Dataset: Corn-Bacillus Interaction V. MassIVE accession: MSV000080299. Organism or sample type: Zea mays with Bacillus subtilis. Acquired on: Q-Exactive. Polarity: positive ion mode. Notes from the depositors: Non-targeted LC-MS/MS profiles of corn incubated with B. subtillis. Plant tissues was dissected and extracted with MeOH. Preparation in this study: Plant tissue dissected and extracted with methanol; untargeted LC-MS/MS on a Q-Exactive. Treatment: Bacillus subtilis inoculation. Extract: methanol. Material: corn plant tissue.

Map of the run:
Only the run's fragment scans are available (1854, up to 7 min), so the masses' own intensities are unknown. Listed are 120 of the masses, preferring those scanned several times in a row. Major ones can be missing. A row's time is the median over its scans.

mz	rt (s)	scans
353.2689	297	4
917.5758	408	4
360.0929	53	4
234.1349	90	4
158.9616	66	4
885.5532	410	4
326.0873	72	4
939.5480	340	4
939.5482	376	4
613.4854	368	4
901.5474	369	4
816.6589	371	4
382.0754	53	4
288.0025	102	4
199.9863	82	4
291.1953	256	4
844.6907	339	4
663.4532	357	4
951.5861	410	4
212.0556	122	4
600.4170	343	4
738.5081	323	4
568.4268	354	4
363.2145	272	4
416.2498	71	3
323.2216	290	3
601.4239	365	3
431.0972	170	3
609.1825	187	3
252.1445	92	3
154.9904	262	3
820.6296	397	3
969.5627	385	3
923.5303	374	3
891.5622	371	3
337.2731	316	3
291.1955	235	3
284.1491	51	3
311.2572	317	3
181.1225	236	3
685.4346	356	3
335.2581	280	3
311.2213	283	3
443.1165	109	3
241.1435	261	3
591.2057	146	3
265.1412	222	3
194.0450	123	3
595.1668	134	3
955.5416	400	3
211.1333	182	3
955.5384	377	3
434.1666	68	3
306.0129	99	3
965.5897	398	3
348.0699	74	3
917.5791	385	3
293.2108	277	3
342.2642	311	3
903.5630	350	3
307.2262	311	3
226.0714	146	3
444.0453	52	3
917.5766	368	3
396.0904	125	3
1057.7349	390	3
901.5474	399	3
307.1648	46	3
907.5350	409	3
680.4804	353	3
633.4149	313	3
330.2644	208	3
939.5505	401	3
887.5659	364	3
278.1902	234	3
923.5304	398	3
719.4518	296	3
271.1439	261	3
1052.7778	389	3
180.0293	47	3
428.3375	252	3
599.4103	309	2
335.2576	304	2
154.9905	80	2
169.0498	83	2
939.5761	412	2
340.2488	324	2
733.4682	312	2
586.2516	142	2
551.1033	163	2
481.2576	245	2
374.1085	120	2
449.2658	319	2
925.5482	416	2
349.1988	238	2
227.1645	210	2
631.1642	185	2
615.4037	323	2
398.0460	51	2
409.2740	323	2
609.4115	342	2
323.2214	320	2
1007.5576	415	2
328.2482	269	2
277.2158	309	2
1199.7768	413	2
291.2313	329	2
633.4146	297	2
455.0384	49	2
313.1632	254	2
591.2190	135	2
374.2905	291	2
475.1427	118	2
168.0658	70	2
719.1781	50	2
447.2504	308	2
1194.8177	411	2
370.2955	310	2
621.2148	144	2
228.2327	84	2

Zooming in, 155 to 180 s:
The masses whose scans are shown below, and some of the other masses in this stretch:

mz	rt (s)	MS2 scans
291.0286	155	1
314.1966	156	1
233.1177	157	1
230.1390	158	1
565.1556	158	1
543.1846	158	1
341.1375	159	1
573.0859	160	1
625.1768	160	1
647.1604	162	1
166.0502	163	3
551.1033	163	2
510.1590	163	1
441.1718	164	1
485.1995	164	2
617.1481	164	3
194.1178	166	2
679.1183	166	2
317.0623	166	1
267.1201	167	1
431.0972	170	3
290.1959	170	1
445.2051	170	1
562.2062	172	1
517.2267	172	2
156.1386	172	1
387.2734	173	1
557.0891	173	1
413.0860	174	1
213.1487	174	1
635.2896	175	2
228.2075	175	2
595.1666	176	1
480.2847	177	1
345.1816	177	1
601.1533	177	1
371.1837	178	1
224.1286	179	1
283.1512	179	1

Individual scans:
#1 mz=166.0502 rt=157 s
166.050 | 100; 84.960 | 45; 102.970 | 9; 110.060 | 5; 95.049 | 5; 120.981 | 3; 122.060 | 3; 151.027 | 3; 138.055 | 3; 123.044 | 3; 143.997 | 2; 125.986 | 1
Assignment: Composition C8H8NO3+; not identified further. Possibly formed in the source.

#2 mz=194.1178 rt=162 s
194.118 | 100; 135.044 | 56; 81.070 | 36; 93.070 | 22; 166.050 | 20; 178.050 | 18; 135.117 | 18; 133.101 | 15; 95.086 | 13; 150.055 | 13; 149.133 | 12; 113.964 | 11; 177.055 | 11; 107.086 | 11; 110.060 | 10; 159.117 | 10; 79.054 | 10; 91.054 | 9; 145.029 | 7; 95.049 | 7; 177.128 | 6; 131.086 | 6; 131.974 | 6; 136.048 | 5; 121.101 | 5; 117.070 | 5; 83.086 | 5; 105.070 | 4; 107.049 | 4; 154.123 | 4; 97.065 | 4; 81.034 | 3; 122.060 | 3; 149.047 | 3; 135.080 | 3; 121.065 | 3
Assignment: C11H16NO2+; most likely C11H15NO2 as [M+H]+. No structure assigned.
Peaks: 79.054 C6H7+; 81.034 C5H5O+; 81.070 C6H9+; 83.086 C6H11+; 91.054 C7H7+; 93.070 C7H9+; 95.049 C6H7O+ loss of C5H9NO; 95.086 C7H11+ loss of C4H5NO2; 97.065 C6H9O+ loss of C5H7NO; 105.070 C8H9+ loss of C3H7NO2; 107.049 C7H7O+ loss of C4H9NO; 107.086 C8H11+ loss of C3H5NO2; 110.060 C6H8NO+ loss of C5H8O; 117.070 C9H9+ loss of C2H7NO2; 121.065 C8H9O+ loss of C3H7NO; 121.101 C9H13+ loss of C2H3NO2; 122.060 C7H8NO+ loss of C4H8O; 131.086 C10H11+ loss of CH5NO2; 133.101 C10H13+ loss of CH3NO2; 135.044 C8H7O2+ loss of C3H9N; 135.080 C9H11O+ loss of C2H5NO; 135.117 C10H15+ loss of CHNO2; 150.055 C8H8NO2+ loss of C3H8; 194.118 C11H16NO2+ (precursor)

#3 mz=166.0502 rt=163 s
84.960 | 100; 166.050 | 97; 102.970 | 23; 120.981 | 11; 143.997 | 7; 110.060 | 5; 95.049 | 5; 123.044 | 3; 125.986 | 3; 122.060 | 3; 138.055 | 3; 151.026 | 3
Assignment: Probably not a sample metabolite as such: calcium adduct ion, CaC2H12N3O3+.

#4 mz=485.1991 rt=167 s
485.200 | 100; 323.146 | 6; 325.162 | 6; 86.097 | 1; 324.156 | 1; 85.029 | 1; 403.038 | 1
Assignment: Neutral losses: C6H10O5 to 323.146. By mass alone: 86.097 C5H12N+, 85.029 C4H5O2+. Tentative formulas, best first: C18H33N2O13+, score 0.12.

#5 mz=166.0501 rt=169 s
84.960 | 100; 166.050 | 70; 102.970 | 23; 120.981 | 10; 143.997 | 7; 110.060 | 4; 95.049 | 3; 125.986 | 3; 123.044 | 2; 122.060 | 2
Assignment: Probably not a sample metabolite as such: calcium adduct ion, CaC2H12N3O3+.

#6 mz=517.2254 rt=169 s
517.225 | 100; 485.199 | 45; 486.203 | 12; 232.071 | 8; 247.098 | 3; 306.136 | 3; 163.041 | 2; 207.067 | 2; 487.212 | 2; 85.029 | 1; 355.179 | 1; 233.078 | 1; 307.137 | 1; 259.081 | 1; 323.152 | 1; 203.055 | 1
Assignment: C22H38NaO12+; most likely C22H38O12 as [M+Na]+. No structure assigned.
Peaks: 247.098 C14H15O4+; 485.199 C21H34NaO11+ loss of CH4O; 487.212 C21H36NaO11+ loss of CH2O; 517.225 C22H38NaO12+ (precursor)

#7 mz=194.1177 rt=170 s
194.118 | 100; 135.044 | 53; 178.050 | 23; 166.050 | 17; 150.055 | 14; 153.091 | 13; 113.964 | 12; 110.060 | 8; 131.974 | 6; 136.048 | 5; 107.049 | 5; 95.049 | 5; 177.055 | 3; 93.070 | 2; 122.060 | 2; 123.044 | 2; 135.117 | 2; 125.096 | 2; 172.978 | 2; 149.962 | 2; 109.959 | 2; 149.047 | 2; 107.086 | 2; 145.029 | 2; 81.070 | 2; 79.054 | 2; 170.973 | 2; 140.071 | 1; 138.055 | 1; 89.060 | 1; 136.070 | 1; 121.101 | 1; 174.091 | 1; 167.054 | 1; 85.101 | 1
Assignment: C11H16NO2+; most likely C11H15NO2 as [M+H]+. No structure assigned.
Peaks: 93.070 C7H9+; 95.049 C6H7O+ loss of C5H9NO; 107.049 C7H7O+ loss of C4H9NO; 110.060 C6H8NO+ loss of C5H8O; 122.060 C7H8NO+ loss of C4H8O; 123.044 C7H7O2+ loss of C4H9N; 125.096 C8H13O+ loss of C3H3NO; 135.044 C8H7O2+ loss of C3H9N; 135.117 C10H15+ loss of CHNO2; 150.055 C8H8NO2+ loss of C3H8; 153.091 C9H13O2+ loss of C2H3N; 194.118 C11H16NO2+ (precursor)

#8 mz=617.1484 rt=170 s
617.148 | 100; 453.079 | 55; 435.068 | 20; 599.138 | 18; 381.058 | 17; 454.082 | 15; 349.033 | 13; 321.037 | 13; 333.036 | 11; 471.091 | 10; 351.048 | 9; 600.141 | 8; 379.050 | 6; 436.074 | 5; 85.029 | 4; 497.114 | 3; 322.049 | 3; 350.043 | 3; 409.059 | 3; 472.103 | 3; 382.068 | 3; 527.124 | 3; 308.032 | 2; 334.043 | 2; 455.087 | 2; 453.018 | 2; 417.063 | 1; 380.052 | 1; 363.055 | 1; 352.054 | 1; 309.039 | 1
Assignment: [M+Na]+ of C27H30O15; probably 2''-O-rhamnosylisoorietin, CC1OC(OC2C(c3c(O)cc4oc(-c5ccc(O)c(O)c5)cc(=O)c4c3O)OC(CO)C(O)C2O)C(O)C(O)C1O or a near isomer.
Peaks: 85.029 C4H5O2+; 321.037 C16H10NaO6+; 333.036 C17H10NaO6+; 349.033 C17H10NaO7+; 351.048 C17H12NaO7+; 381.058 C18H14NaO8+; 409.059 C12H18NaO14+; 435.068 C21H16NaO9+; 453.079 C21H18NaO10+; 471.091 C21H20NaO11+; 599.138 C27H28NaO14+ loss of H2O; 617.148 C27H30NaO15+ (precursor)
Ranked candidates for C27H30O15 [M+Na]+: 33% 2''-O-rhamnosylisoorietin, CC1OC(OC2C(c3c(O)cc4oc(-c5ccc(O)c(O)c5)cc(=O)c4c3O)OC(CO)C(O)C2O)C(O)C(O)C1O; 4% Orientin 2''-O-rhamnoside, CC1OC(OC2C(c3c(O)cc(O)c4c(=O)cc(-c5ccc(O)c(O)c5)oc34)OC(CO)C(O)C2O)C(O)C(O)C1O; 63% something else

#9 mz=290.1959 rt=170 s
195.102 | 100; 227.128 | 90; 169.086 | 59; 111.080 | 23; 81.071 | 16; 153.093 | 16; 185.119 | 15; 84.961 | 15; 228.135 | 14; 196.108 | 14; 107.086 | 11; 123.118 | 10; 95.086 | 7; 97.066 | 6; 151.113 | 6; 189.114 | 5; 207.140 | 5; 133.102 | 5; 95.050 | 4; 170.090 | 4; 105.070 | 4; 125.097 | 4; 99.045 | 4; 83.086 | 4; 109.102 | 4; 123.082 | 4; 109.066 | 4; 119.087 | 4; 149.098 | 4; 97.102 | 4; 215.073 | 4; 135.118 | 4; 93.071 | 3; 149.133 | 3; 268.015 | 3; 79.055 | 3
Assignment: C14H28NO5+; most likely C14H24O5 as [M+NH4]+. No structure assigned.
Peaks: 81.071 C6H9+; 83.086 C6H11+; 95.050 C6H7O+; 95.086 C7H11+; 97.066 C6H9O+; 99.045 C5H7O2+; 105.070 C8H9+; 107.086 C8H11+; 111.080 C7H11O+; 123.118 C9H15+; 125.097 C8H13O+; 133.102 C10H13+; 185.119 C13H15N+•; 195.102 C11H15O3+; 227.128 C12H19O4+

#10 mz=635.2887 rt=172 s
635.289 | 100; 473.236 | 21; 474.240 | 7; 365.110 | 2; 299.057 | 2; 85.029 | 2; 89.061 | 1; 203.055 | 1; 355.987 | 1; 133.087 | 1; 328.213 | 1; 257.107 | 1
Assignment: C27H48NaO15+; most likely C27H48O15 as [M+Na]+. No structure assigned. Another ion of the same compound would help confirm this.
Peaks: 85.029 C4H5O2+; 89.061 C4H9O2+; 133.087 C6H13O3+; 203.055 C8H11O6+; 365.110 C14H21O11+; 473.236 C21H38NaO10+; 635.289 C27H48NaO15+ (precursor)

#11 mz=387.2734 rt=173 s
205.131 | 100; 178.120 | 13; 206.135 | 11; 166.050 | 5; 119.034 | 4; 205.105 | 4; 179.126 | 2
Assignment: Composition C20H36N4NaO2+; not identified further.
Peaks: 178.120 C9H17NNaO+; 205.131 C10H18N2NaO+

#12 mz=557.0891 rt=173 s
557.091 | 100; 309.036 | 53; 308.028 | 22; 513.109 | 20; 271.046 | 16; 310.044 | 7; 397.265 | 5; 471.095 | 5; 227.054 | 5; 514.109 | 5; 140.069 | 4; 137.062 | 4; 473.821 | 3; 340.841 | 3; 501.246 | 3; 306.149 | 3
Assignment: [M+Na]+ of C24H22O14; probably Luteolin 7-O-(6''-malonylglucoside), O=C(O)CC(=O)OCC1OC(Oc2cc(O)c3c(=O)cc(-c4ccc(O)c(O)c4)oc3c2)C(O)C(O)C1O or a near isomer. This scan alone may not settle the call.
Peaks: 227.054 C10H11O6+; 271.046 C11H11O8+; 308.028 C15H9NaO6+•; 309.036 C15H10NaO6+; 310.044 C15H11NaO6+•; 471.095 C23H19O11+ loss of CH3NaO3; 557.091 C24H22NaO14+ (precursor)
Ranked candidates for C24H22O14 [M+Na]+: 17% Luteolin 7-O-(6''-malonylglucoside), O=C(O)CC(=O)OCC1OC(Oc2cc(O)c3c(=O)cc(-c4ccc(O)c(O)c4)oc3c2)C(O)C(O)C1O; 83% something else

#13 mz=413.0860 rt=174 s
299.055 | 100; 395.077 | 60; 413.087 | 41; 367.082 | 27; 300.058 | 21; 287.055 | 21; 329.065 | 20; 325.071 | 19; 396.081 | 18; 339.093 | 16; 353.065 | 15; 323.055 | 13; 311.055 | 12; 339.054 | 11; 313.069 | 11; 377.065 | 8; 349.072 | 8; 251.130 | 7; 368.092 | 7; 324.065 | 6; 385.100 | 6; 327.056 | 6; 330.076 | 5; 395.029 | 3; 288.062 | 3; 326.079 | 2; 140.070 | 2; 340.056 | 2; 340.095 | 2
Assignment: Composition C21H17O9+; not identified further.
Peaks: 287.055 C15H11O6+; 299.055 C16H11O6+; 311.055 C17H11O6+; 323.055 C18H11O6+ loss of C3H6O3; 325.071 C18H13O6+ loss of C3H4O3; 329.065 C17H13O7+ loss of C4H4O2; 349.072 C20H13O6+ loss of CH2O2 + H2O; 353.065 C19H13O7+ loss of C2H4O2; 367.082 C20H15O7+ loss of CH2O2; 377.065 C21H13O7+ loss of 2 H2O; 395.077 C21H15O8+ loss of H2O; 413.087 C21H17O9+ (precursor)

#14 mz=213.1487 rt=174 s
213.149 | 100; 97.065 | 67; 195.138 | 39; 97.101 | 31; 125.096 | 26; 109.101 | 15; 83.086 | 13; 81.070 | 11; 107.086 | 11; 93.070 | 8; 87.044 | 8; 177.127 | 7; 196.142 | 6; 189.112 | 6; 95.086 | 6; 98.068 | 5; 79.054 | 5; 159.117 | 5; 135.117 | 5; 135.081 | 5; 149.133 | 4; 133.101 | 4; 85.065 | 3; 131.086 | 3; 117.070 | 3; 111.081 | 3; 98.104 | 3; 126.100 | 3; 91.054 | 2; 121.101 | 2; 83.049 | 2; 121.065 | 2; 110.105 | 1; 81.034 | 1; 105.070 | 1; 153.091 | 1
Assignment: Composition C12H21O3+; not identified further.
Peaks: 79.054 C6H7+; 81.070 C6H9+; 83.086 C6H11+; 85.065 C5H9O+; 87.044 C4H7O2+; 93.070 C7H9+; 95.086 C7H11+; 97.065 C6H9O+; 97.101 C7H13+; 107.086 C8H11+; 109.101 C8H13+; 111.081 C7H11O+; 117.070 C9H9+; 125.096 C8H13O+ loss of C4H8O2; 131.086 C10H11+; 133.101 C10H13+; 135.081 C9H11O+; 135.117 C10H15+ loss of C2H6O3; 149.133 C11H17+ loss of CH2O2 + H2O; 159.117 C12H15+ loss of 3 H2O; 177.127 C12H17O+ loss of 2 H2O; 195.138 C12H19O2+ loss of H2O; 213.149 C12H21O3+ (precursor)

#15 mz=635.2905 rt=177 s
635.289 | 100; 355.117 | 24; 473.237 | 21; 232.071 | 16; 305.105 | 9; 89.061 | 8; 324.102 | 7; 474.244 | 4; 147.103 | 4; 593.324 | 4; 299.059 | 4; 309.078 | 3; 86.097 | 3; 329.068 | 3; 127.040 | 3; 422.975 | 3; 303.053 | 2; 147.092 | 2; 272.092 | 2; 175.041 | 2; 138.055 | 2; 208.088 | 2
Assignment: Neutral losses: C6H10O5 to 473.237. By mass alone: 138.055 C7H8NO2+, 89.061 C4H9O2+, 86.097 C5H12N+.

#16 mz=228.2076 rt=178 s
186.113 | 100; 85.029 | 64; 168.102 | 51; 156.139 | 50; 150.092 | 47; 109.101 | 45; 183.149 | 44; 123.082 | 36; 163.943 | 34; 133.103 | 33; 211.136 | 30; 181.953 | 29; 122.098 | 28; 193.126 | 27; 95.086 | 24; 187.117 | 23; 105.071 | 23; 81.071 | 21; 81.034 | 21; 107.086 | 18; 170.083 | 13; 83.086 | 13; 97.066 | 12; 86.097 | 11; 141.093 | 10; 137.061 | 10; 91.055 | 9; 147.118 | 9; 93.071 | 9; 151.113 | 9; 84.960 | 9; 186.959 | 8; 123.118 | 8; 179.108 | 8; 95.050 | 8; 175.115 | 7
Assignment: Best ion formula, uncertain: C12H26N3O+. This scan alone may not settle the call.

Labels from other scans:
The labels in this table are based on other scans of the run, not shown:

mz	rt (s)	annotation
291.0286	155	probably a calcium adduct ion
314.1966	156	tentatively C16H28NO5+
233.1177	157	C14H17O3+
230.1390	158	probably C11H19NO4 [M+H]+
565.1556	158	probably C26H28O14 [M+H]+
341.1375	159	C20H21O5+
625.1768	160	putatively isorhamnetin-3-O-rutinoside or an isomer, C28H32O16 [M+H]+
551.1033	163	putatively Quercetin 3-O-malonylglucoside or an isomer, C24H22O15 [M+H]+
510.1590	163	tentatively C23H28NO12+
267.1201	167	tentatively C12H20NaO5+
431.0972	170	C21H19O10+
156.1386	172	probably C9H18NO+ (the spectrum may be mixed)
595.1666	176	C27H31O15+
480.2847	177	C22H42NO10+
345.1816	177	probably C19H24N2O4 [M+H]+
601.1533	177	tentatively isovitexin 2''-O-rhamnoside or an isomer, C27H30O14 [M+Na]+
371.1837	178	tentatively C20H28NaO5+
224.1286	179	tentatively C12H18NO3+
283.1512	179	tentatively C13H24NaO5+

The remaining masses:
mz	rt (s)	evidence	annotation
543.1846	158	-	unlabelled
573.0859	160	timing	probably [M+Na]+ of the molecule that gives 551.1033 (putatively Quercetin 3-O-malonylglucoside or an isomer)
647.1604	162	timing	probably [M+Na]+ of the molecule that gives 625.1768 (putatively isorhamnetin-3-O-rutinoside or an isomer)
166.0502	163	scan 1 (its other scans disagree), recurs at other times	probably C8H8NO3+ (perhaps background, or a peak's tail)
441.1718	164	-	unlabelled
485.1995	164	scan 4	unlabelled
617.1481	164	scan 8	likely 2''-O-rhamnosylisoorietin or an isomer, C27H30O15 [M+Na]+
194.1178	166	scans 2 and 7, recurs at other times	probably C11H15NO2 [M+H]+ (perhaps background, or a peak's tail)
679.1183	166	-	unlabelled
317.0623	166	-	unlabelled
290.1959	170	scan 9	probably C14H24O5 [M+NH4]+
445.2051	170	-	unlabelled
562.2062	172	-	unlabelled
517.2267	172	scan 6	probably C22H38O12 [M+Na]+
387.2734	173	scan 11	C20H36N4NaO2+
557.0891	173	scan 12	likely Luteolin 7-O-(6''-malonylglucoside) or an isomer, C24H22O14 [M+Na]+
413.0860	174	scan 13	C21H17O9+
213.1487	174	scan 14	C12H21O3+
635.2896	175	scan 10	probably C27H48O15 [M+Na]+
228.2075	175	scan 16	tentatively C12H26N3O+

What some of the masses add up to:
- At 160 s, 2 masses probably come from one molecule, putatively isorhamnetin-3-O-rutinoside or an isomer (C28H32O16): 625.1768 [M+H]+ and 647.1604 [M+Na]+.
- At 163 s, 2 masses probably come from one molecule, putatively Quercetin 3-O-malonylglucoside or an isomer (C24H22O15): 551.1033 [M+H]+ and 573.0859 [M+Na]+.